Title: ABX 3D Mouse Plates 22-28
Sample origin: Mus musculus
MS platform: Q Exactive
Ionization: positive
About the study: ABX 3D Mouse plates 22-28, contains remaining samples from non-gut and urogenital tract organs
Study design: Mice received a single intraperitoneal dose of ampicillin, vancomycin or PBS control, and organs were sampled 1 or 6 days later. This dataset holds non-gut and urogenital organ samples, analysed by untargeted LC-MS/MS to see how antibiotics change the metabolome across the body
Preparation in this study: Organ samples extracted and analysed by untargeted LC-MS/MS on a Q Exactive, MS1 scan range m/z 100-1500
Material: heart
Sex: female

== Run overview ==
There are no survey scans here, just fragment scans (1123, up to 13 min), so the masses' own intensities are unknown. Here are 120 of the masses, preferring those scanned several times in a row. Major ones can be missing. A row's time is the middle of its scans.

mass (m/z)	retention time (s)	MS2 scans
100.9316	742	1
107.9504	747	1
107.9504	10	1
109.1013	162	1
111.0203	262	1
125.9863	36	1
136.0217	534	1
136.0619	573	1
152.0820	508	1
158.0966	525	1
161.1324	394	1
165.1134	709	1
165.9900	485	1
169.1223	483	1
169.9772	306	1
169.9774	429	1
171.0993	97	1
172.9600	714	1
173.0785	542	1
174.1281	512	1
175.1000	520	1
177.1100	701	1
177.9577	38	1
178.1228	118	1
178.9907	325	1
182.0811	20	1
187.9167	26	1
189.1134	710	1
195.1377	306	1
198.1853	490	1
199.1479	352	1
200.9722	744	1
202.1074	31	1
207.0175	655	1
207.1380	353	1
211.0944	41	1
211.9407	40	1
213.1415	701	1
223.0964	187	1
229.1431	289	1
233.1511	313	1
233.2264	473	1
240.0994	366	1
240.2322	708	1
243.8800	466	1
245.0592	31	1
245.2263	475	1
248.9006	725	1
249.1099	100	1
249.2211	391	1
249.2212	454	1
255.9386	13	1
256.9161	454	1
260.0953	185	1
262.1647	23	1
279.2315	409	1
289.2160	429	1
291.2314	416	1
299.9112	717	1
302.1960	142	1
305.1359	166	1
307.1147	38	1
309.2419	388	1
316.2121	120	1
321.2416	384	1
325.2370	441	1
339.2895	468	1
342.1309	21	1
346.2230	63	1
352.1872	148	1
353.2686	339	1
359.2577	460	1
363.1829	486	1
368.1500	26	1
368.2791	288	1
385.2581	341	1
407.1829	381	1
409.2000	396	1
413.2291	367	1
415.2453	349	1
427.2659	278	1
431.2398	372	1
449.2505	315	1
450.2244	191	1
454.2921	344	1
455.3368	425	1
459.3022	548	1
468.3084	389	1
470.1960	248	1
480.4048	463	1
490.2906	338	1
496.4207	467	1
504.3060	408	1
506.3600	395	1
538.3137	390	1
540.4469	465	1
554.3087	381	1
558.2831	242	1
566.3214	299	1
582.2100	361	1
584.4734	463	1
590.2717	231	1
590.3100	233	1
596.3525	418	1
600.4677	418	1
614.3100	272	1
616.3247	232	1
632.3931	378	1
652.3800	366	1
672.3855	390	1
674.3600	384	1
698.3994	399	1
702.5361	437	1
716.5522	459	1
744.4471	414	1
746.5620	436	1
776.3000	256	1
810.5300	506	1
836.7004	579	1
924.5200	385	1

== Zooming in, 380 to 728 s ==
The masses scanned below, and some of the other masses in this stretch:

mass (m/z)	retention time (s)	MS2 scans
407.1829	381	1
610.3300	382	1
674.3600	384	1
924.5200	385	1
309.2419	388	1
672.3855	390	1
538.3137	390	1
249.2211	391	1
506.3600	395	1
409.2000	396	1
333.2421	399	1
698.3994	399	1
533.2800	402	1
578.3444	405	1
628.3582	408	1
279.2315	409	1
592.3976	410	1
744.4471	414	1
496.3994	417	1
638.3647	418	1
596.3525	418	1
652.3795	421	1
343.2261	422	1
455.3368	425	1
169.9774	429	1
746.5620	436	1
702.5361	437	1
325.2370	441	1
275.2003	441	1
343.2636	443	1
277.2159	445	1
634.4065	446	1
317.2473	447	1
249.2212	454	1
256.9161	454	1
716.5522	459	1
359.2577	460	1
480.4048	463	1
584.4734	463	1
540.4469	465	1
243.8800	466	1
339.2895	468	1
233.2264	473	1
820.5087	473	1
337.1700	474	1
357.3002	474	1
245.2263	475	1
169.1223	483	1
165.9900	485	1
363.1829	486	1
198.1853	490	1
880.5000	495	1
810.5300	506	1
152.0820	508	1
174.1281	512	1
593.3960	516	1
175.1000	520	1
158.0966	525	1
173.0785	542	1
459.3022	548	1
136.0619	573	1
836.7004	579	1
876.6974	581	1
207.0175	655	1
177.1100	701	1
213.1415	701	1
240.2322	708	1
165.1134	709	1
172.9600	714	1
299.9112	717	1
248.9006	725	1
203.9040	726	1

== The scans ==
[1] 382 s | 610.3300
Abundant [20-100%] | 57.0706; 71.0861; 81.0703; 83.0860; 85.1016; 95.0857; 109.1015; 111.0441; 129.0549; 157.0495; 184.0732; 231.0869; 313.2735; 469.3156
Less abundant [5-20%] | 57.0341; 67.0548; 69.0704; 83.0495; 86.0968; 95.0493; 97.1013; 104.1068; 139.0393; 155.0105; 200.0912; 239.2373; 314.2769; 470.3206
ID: Low-mass fragments fit 139.0393 C7H7O3+, 129.0549 C6H9O3+, 111.0441 C6H7O2+, 109.1015 C8H13+, 104.1068 C5H14NO+, 97.1013 C7H13+, 95.0857 C7H11+, 95.0493 C6H7O+, 86.0968 C5H12N+, 85.1016 C6H13+, 83.0860 C6H11+, 83.0495 C5H7O+, 81.0703 C6H9+, 71.0861 C5H11+, 69.0704 C5H9+, 67.0548 C5H7+, 57.0341 C3H5O+.

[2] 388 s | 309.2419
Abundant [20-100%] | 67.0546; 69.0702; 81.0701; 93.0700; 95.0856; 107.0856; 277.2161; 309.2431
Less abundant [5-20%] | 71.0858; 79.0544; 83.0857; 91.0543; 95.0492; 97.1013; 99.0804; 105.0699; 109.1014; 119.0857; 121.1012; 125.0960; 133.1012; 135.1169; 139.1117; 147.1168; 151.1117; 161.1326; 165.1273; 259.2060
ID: Level 3: related to FA 18:3;O, with +CH2 (+14.0157 Da). (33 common, 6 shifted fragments) So [M+H]+ of C19H32O3. Probably one more CH2 (methylated form or homolog); the site is not known. The link is tentative.
Peak formulas, by exact mass:
  m/z 67.0546 C5H7+
  m/z 69.0702 C5H9+
  m/z 71.0858 C5H11+
  m/z 79.0544 C6H7+
  m/z 81.0701 C6H9+
  m/z 83.0857 C6H11+
  m/z 91.0543 C7H7+
  m/z 93.0700 C7H9+
  m/z 95.0492 C6H7O+
  m/z 95.0856 C7H11+
  m/z 97.1013 C7H13+
  m/z 99.0804 C6H11O+
  m/z 105.0699 C8H9+
  m/z 107.0856 C8H11+
  m/z 109.1014 C8H13+
  m/z 119.0857 C9H11+
  m/z 121.1012 C9H13+
  m/z 125.0960 C8H13O+
  m/z 133.1012 C10H13+
  m/z 135.1169 C10H15+
  m/z 139.1117 C9H15O+
  m/z 147.1168 C11H15+
  m/z 151.1117 C10H15O+
  m/z 161.1326 C12H17+
  m/z 165.1273 C11H17O+
  m/z 259.2060 C18H27O+
  m/z 277.2161 C18H29O2+ loss of CH4O
  m/z 309.2431 C19H33O3+ (precursor)

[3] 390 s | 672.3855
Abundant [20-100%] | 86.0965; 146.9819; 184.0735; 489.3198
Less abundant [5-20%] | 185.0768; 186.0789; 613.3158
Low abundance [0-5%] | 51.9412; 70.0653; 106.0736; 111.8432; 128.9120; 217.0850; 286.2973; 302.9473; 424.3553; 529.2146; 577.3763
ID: The ion is C32H60NNaO10P+. Likely class: Glycerophospholipids.
Peak formulas, by exact mass:
  m/z 86.0965 C5H12N+
  m/z 146.9819 C2H5NaO4P+

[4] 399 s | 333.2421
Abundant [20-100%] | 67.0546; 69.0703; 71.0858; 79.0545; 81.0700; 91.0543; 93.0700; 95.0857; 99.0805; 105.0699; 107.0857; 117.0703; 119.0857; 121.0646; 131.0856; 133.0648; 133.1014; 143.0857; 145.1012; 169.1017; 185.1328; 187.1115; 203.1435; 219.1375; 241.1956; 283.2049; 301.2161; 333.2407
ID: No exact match. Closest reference: Prostaglandin A1, CCCCCC(O)C=CC1C=CC(=O)C1CCCCCCC(=O)O ([M+H-H2O]+ 319.2268), shifted by +14.0157 (+CH2). (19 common, 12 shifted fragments) That gives C21H33O3+. Treat the relationship as a lead only.
Peak formulas, by exact mass:
  m/z 67.0546 C5H7+
  m/z 69.0703 C5H9+
  m/z 71.0858 C5H11+
  m/z 79.0545 C6H7+
  m/z 81.0700 C6H9+
  m/z 91.0543 C7H7+
  m/z 93.0700 C7H9+
  m/z 95.0857 C7H11+
  m/z 105.0699 C8H9+
  m/z 107.0857 C8H11+
  m/z 117.0703 C9H9+
  m/z 119.0857 C9H11+
  m/z 121.0646 C8H9O+
  m/z 131.0856 C10H11+
  m/z 133.0648 C9H9O+
  m/z 133.1014 C10H13+
  m/z 143.0857 C11H11+
  m/z 145.1012 C11H13+
  m/z 185.1328 C14H17+
  m/z 187.1115 C13H15O+
  m/z 203.1435 C14H19O+
  m/z 283.2049 C20H27O+
  m/z 301.2161 C20H29O2+ loss of CH4O
  m/z 333.2407 C21H33O3+ (precursor)

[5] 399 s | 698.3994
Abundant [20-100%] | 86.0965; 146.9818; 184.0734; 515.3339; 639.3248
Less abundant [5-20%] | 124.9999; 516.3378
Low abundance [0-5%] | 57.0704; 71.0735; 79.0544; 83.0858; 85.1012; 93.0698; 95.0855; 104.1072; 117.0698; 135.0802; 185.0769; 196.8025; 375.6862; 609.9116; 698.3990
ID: C34H62NNaO10P+; most likely C34H62NO10P as [M+Na]+. No structure assigned. Likely class: Glycerophospholipids.
Peak formulas, by exact mass:
  m/z 86.0965 C5H12N+
  m/z 135.0802 C9H11O+
  m/z 146.9818 C2H5NaO4P+
  m/z 639.3248 C31H53NaO10P+ loss of C3H9N
  m/z 698.3990 C34H62NNaO10P+ (precursor)

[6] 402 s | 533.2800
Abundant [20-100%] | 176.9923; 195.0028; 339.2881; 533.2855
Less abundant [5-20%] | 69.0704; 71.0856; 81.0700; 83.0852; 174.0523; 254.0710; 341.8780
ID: Low-mass fragments fit 83.0852 C6H11+, 81.0700 C6H9+, 71.0856 C5H11+, 69.0704 C5H9+.

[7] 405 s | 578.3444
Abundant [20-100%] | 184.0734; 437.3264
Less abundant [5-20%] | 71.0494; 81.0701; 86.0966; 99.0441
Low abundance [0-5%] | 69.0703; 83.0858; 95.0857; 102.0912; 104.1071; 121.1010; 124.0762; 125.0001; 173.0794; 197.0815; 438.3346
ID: The ion is C28H53NO9P+. Likely class: Glycerophospholipids.
Peak formulas, by exact mass:
  m/z 71.0494 C4H7O+
  m/z 81.0701 C6H9+
  m/z 86.0966 C5H12N+
  m/z 99.0441 C5H7O2+
  m/z 184.0734 C5H15NO4P+
  m/z 437.3264 C26H45O5+

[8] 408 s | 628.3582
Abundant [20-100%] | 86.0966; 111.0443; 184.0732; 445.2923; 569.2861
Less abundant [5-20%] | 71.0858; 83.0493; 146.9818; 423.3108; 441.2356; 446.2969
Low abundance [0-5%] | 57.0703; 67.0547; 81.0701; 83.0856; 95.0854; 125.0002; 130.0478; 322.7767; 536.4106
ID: [M+Na]+ of PC 22:2;O, C30H56NO9P.
Peak formulas, by exact mass:
  m/z 57.0703 C4H9+
  m/z 71.0858 C5H11+
  m/z 83.0493 C5H7O+
  m/z 86.0966 C5H12N+
  m/z 95.0854 C7H11+
  m/z 111.0443 C6H7O2+
  m/z 146.9818 C2H5NaO4P+
  m/z 423.3108 C25H43O5+
  m/z 569.2861 C27H47NaO9P+ loss of C3H9N

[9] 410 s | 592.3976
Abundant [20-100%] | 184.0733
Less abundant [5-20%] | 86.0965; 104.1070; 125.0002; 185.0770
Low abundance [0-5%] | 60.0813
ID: Probably PC 22:1, C30H58NO8P, as [M+H]+.
Peak formulas, by exact mass:
  m/z 86.0965 C5H12N+
  m/z 104.1070 C5H14NO+
  m/z 125.0002 C2H6O4P+
  m/z 184.0733 C5H15NO4P+

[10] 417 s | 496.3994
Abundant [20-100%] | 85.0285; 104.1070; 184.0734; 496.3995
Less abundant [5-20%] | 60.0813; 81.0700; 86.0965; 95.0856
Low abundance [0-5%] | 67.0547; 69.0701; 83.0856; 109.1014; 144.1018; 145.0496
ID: Fragments are those of a acylcarnitine. Mass fits CAR 22:2;O, C29H53NO5, as [M+H]+.
Peak formulas, by exact mass:
  m/z 60.0813 C3H10N+
  m/z 67.0547 C5H7+
  m/z 81.0700 C6H9+
  m/z 85.0285 C4H5O2+
  m/z 86.0965 C5H12N+
  m/z 95.0856 C7H11+
  m/z 104.1070 C5H14NO+
  m/z 144.1018 C7H14NO2+
  m/z 145.0496 C6H9O4+
  m/z 496.3995 C29H54NO5+ (precursor)

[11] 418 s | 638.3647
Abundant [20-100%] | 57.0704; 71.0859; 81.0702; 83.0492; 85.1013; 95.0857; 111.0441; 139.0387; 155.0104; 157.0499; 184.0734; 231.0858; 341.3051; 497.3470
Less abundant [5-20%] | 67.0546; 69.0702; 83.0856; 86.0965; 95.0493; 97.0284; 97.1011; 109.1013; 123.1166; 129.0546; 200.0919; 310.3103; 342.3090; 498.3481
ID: The ion is C30H57NO11P+. Likely class: Glycerophospholipids.
Peak formulas, by exact mass:
  m/z 57.0704 C4H9+
  m/z 67.0546 C5H7+
  m/z 69.0702 C5H9+
  m/z 71.0859 C5H11+
  m/z 81.0702 C6H9+
  m/z 83.0492 C5H7O+
  m/z 83.0856 C6H11+
  m/z 85.1013 C6H13+
  m/z 86.0965 C5H12N+
  m/z 95.0493 C6H7O+
  m/z 95.0857 C7H11+
  m/z 97.0284 C5H5O2+
  m/z 97.1011 C7H13+
  m/z 109.1013 C8H13+
  m/z 111.0441 C6H7O2+
  m/z 123.1166 C9H15+
  m/z 129.0546 C6H9O3+
  m/z 139.0387 C7H7O3+
  m/z 155.0104 C3H8O5P+
  m/z 157.0499 C7H9O4+
  m/z 184.0734 C5H15NO4P+
  m/z 200.0919 C9H14NO4+
  m/z 231.0858 C10H15O6+
  m/z 310.3103 C20H40NO+
  m/z 341.3051 C21H41O3+
  m/z 497.3470 C28H49O7+

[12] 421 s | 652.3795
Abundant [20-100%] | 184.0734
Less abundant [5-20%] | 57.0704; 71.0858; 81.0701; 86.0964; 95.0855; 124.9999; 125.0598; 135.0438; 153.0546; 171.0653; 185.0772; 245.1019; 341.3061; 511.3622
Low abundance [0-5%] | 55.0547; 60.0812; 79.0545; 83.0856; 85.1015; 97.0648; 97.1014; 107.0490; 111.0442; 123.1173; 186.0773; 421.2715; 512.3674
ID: The ion is C31H59NO11P+. Likely class: Glycerophospholipids.
Peak formulas, by exact mass:
  m/z 57.0704 C4H9+
  m/z 71.0858 C5H11+
  m/z 81.0701 C6H9+
  m/z 86.0964 C5H12N+
  m/z 95.0855 C7H11+
  m/z 124.9999 C2H6O4P+
  m/z 125.0598 C7H9O2+
  m/z 135.0438 C8H7O2+
  m/z 153.0546 C8H9O3+
  m/z 171.0653 C8H11O4+
  m/z 184.0734 C5H15NO4P+
  m/z 245.1019 C11H17O6+
  m/z 341.3061 C21H41O3+
  m/z 511.3622 C29H51O7+

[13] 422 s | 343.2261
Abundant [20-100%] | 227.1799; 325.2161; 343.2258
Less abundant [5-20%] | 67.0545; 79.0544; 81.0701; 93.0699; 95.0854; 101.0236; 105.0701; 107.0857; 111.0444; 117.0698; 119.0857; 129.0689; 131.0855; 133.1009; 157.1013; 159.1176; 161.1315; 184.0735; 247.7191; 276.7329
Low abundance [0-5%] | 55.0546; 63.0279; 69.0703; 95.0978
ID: The ion is C22H31O3+. May be an in-source fragment.
Peak formulas, by exact mass:
  m/z 55.0546 C4H7+
  m/z 67.0545 C5H7+
  m/z 69.0703 C5H9+
  m/z 79.0544 C6H7+
  m/z 81.0701 C6H9+
  m/z 93.0699 C7H9+
  m/z 95.0854 C7H11+
  m/z 101.0236 C4H5O3+
  m/z 105.0701 C8H9+
  m/z 107.0857 C8H11+
  m/z 111.0444 C6H7O2+
  m/z 117.0698 C9H9+
  m/z 119.0857 C9H11+
  m/z 131.0855 C10H11+
  m/z 133.1009 C10H13+
  m/z 157.1013 C12H13+
  m/z 159.1176 C12H15+
  m/z 227.1799 C17H23+
  m/z 325.2161 C22H29O2+ loss of H2O
  m/z 343.2258 C22H31O3+ (precursor)

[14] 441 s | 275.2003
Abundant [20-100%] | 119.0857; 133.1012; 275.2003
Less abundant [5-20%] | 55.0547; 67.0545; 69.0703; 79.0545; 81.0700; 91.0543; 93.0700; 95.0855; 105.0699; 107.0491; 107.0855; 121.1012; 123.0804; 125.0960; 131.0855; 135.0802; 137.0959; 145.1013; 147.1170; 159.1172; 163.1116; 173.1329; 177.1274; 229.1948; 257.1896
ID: The ion is C18H27O2+.
Peak formulas, by exact mass:
  m/z 55.0547 C4H7+
  m/z 67.0545 C5H7+
  m/z 69.0703 C5H9+
  m/z 79.0545 C6H7+
  m/z 81.0700 C6H9+
  m/z 91.0543 C7H7+
  m/z 93.0700 C7H9+
  m/z 95.0855 C7H11+
  m/z 105.0699 C8H9+
  m/z 107.0491 C7H7O+
  m/z 107.0855 C8H11+
  m/z 119.0857 C9H11+
  m/z 121.1012 C9H13+
  m/z 123.0804 C8H11O+
  m/z 125.0960 C8H13O+
  m/z 131.0855 C10H11+
  m/z 133.1012 C10H13+
  m/z 135.0802 C9H11O+
  m/z 137.0959 C9H13O+
  m/z 145.1013 C11H13+
  m/z 147.1170 C11H15+
  m/z 159.1172 C12H15+
  m/z 163.1116 C11H15O+
  m/z 173.1329 C13H17+
  m/z 177.1274 C12H17O+ loss of C6H10O
  m/z 229.1948 C17H25+ loss of CH2O2
  m/z 257.1896 C18H25O+ loss of H2O
  m/z 275.2003 C18H27O2+ (precursor)

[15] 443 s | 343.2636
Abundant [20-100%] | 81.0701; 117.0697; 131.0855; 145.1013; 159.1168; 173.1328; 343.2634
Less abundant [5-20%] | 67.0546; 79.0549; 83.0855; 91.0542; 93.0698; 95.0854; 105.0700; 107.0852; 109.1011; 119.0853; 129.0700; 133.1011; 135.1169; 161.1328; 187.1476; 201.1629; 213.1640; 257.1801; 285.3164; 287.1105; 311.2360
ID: The ion is C23H35O2+.
Peak formulas, by exact mass:
  m/z 67.0546 C5H7+
  m/z 79.0549 C6H7+
  m/z 81.0701 C6H9+
  m/z 83.0855 C6H11+
  m/z 91.0542 C7H7+
  m/z 93.0698 C7H9+
  m/z 95.0854 C7H11+
  m/z 105.0700 C8H9+
  m/z 107.0852 C8H11+
  m/z 109.1011 C8H13+
  m/z 117.0697 C9H9+
  m/z 119.0853 C9H11+
  m/z 129.0700 C10H9+
  m/z 131.0855 C10H11+
  m/z 133.1011 C10H13+
  m/z 135.1169 C10H15+
  m/z 145.1013 C11H13+
  m/z 159.1168 C12H15+
  m/z 161.1328 C12H17+
  m/z 173.1328 C13H17+
  m/z 187.1476 C14H19+
  m/z 201.1629 C15H21+
  m/z 213.1640 C16H21+
  m/z 311.2360 C22H31O+ loss of CH4O
  m/z 343.2634 C23H35O2+ (precursor)

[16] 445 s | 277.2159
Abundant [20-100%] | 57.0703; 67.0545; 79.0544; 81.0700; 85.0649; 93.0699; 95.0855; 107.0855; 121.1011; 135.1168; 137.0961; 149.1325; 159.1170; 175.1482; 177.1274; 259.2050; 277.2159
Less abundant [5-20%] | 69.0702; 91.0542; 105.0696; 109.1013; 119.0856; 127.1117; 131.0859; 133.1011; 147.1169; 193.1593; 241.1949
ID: The ion is C18H29O2+.
Peak formulas, by exact mass:
  m/z 57.0703 C4H9+
  m/z 67.0545 C5H7+
  m/z 69.0702 C5H9+
  m/z 79.0544 C6H7+
  m/z 81.0700 C6H9+
  m/z 85.0649 C5H9O+
  m/z 91.0542 C7H7+
  m/z 93.0699 C7H9+
  m/z 95.0855 C7H11+
  m/z 105.0696 C8H9+
  m/z 107.0855 C8H11+
  m/z 109.1013 C8H13+
  m/z 119.0856 C9H11+
  m/z 121.1011 C9H13+
  m/z 127.1117 C8H15O+
  m/z 131.0859 C10H11+
  m/z 133.1011 C10H13+
  m/z 135.1168 C10H15+
  m/z 137.0961 C9H13O+
  m/z 147.1169 C11H15+
  m/z 149.1325 C11H17+
  m/z 159.1170 C12H15+
  m/z 175.1482 C13H19+
  m/z 177.1274 C12H17O+
  m/z 193.1593 C13H21O+ loss of C5H8O
  m/z 241.1949 C18H25+ loss of 2 H2O
  m/z 259.2050 C18H27O+ loss of H2O
  m/z 277.2159 C18H29O2+ (precursor)

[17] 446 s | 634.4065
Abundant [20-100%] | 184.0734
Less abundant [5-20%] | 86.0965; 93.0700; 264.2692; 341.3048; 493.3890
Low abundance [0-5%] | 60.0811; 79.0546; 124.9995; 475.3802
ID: The ion is C32H61NO9P+. Likely class: Glycerophospholipids.
Peak formulas, by exact mass:
  m/z 86.0965 C5H12N+
  m/z 93.0700 C7H9+
  m/z 124.9995 C2H6O4P+
  m/z 184.0734 C5H15NO4P+
  m/z 264.2692 C18H34N+
  m/z 341.3048 C21H41O3+
  m/z 493.3890 C30H53O5+

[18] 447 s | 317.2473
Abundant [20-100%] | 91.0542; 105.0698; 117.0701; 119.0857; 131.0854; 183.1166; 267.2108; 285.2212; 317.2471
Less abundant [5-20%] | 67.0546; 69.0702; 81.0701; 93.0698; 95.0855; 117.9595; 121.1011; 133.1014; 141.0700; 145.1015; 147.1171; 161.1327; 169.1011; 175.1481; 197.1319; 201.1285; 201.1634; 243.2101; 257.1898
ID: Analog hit: FA 20:4;O | [M+H-H2O]+ | delta +14.0157 | +CH2. (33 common, 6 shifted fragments) That gives C21H33O2+. Suggests one more CH2 (methylated form or homolog). The scaffold is a hypothesis.
Peak formulas, by exact mass:
  m/z 67.0546 C5H7+
  m/z 69.0702 C5H9+
  m/z 81.0701 C6H9+
  m/z 91.0542 C7H7+
  m/z 93.0698 C7H9+
  m/z 95.0855 C7H11+
  m/z 105.0698 C8H9+
  m/z 117.0701 C9H9+
  m/z 119.0857 C9H11+
  m/z 121.1011 C9H13+
  m/z 131.0854 C10H11+
  m/z 133.1014 C10H13+
  m/z 141.0700 C11H9+
  m/z 145.1015 C11H13+
  m/z 147.1171 C11H15+
  m/z 161.1327 C12H17+
  m/z 169.1011 C13H13+
  m/z 175.1481 C13H19+
  m/z 201.1634 C15H21+
  m/z 243.2101 C18H27+ loss of C3H6O2
  m/z 257.1898 C18H25O+ loss of C3H8O
  m/z 267.2108 C20H27+
  m/z 285.2212 C20H29O+ loss of CH4O
  m/z 317.2471 C21H33O2+ (precursor)

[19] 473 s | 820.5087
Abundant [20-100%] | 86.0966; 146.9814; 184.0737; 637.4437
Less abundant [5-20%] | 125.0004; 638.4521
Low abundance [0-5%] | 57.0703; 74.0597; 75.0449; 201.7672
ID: Best ion formula, uncertain: C43H76NNaO10P+. Likely class: Glycerophospholipids. This ion alone may not settle the call.
Peak formulas, by exact mass:
  m/z 57.0703 C4H9+
  m/z 74.0597 C3H8NO+
  m/z 86.0966 C5H12N+
  m/z 146.9814 C2H5NaO4P+

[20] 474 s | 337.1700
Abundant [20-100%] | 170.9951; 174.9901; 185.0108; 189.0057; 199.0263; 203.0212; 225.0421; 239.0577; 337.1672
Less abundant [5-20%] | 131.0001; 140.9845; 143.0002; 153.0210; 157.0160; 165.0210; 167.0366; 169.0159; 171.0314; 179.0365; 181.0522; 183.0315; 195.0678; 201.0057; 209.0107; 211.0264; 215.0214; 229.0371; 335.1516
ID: Reads as nickel adduct ion (NiC15H35O2S+).

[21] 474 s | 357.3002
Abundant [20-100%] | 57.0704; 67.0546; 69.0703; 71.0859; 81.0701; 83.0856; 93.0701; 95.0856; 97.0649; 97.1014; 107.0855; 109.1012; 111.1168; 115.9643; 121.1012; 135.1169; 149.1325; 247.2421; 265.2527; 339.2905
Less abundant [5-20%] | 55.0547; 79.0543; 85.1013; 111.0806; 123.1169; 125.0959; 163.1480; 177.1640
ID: Tentatively the lipid MG 18:1 (C21H40O4, [M+H]+).
Peak formulas, by exact mass:
  m/z 55.0547 C4H7+
  m/z 57.0704 C4H9+
  m/z 67.0546 C5H7+
  m/z 69.0703 C5H9+
  m/z 71.0859 C5H11+
  m/z 79.0543 C6H7+
  m/z 81.0701 C6H9+
  m/z 83.0856 C6H11+
  m/z 85.1013 C6H13+
  m/z 93.0701 C7H9+
  m/z 95.0856 C7H11+
  m/z 97.0649 C6H9O+
  m/z 97.1014 C7H13+
  m/z 107.0855 C8H11+
  m/z 109.1012 C8H13+
  m/z 111.0806 C7H11O+
  m/z 111.1168 C8H15+
  m/z 121.1012 C9H13+
  m/z 123.1169 C9H15+
  m/z 125.0959 C8H13O+
  m/z 135.1169 C10H15+
  m/z 149.1325 C11H17+
  m/z 163.1480 C12H19+
  m/z 177.1640 C13H21+
  m/z 247.2421 C18H31+
  m/z 265.2527 C18H33O+ loss of C3H8O3
  m/z 339.2905 C21H39O3+ loss of H2O

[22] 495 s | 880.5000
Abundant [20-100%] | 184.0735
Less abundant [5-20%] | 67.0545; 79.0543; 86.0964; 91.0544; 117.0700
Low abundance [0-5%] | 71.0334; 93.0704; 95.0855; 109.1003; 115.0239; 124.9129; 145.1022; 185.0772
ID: Low-mass fragments fit 117.0700 C9H9+, 91.0544 C7H7+, 86.0964 C5H12N+, 79.0543 C6H7+, 67.0545 C5H7+.

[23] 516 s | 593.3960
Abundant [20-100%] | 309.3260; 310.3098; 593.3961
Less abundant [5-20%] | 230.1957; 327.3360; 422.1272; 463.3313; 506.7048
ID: Formula candidates: C36H53N2O5+ 0.11.

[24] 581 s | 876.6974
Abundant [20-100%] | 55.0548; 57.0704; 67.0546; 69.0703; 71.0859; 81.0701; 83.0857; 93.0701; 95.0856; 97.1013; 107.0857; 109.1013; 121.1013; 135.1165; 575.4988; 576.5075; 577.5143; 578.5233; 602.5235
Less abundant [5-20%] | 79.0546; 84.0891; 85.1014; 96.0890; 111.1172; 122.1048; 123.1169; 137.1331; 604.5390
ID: Low-mass fragments fit 137.1331 C10H17+, 135.1165 C10H15+, 123.1169 C9H15+, 121.1013 C9H13+, 111.1172 C8H15+, 109.1013 C8H13+, 107.0857 C8H11+, 97.1013 C7H13+, 95.0856 C7H11+, 93.0701 C7H9+, 85.1014 C6H13+, 83.0857 C6H11+, 81.0701 C6H9+, 79.0546 C6H7+, 71.0859 C5H11+, 69.0703 C5H9+, 67.0546 C5H7+, 57.0704 C4H9+, 55.0548 C4H7+.

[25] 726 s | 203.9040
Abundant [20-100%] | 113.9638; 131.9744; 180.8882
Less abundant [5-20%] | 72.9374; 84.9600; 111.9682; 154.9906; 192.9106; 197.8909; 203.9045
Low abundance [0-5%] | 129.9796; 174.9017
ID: Likely inorganic or metal-containing ion.

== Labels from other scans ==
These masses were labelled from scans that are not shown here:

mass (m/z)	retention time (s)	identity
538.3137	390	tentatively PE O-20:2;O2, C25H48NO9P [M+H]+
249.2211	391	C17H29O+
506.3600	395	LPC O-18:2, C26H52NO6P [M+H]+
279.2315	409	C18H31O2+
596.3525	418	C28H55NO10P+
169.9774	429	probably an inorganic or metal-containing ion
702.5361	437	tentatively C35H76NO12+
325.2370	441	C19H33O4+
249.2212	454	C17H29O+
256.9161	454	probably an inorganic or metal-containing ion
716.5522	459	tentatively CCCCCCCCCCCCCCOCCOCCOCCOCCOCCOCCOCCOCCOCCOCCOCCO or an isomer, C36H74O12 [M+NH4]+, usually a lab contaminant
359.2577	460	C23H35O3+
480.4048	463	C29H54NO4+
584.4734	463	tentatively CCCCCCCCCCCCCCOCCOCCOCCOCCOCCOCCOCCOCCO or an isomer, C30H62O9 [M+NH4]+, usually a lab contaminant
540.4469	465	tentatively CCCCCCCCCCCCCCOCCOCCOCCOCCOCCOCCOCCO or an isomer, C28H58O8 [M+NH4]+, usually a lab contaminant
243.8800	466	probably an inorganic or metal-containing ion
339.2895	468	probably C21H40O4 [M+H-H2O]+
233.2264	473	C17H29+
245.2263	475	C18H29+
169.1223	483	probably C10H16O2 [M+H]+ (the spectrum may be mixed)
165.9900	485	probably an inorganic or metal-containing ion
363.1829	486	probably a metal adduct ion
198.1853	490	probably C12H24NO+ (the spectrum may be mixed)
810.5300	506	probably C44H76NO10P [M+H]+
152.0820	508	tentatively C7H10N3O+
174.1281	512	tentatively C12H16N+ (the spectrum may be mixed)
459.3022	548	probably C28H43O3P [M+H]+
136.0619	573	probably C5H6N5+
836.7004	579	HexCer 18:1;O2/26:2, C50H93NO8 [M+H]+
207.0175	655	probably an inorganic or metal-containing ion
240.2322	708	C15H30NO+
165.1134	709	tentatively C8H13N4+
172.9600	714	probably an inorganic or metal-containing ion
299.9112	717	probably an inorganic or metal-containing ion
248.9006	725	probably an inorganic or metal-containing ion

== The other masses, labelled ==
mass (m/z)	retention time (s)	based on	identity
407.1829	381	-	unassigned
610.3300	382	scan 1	unassigned
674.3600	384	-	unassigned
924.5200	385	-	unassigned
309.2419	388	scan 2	probably C19H32O3 [M+H]+
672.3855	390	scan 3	C32H60NNaO10P+
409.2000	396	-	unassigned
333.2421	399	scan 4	C21H33O3+
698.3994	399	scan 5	probably C34H62NO10P [M+Na]+
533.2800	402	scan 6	unassigned
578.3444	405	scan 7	C28H53NO9P+
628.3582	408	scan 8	PC 22:2;O, C30H56NO9P [M+Na]+
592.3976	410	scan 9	likely PC 22:1, C30H58NO8P [M+H]+
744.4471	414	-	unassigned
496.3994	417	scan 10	CAR 22:2;O, C29H53NO5 [M+H]+
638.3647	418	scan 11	C30H57NO11P+
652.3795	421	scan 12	C31H59NO11P+
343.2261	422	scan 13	C22H31O3+
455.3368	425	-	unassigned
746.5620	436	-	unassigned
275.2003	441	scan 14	C18H27O2+
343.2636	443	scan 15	C23H35O2+
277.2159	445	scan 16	C18H29O2+
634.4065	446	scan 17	C32H61NO9P+
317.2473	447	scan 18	C21H33O2+
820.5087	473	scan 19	tentatively C43H76NNaO10P+
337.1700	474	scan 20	probably a nickel adduct ion
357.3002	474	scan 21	tentatively MG 18:1, C21H40O4 [M+H]+
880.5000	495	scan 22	unassigned
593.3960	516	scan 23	unassigned
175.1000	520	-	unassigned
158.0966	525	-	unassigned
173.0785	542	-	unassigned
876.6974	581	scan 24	unassigned
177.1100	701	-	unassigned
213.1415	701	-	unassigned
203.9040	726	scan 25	probably an inorganic or metal-containing ion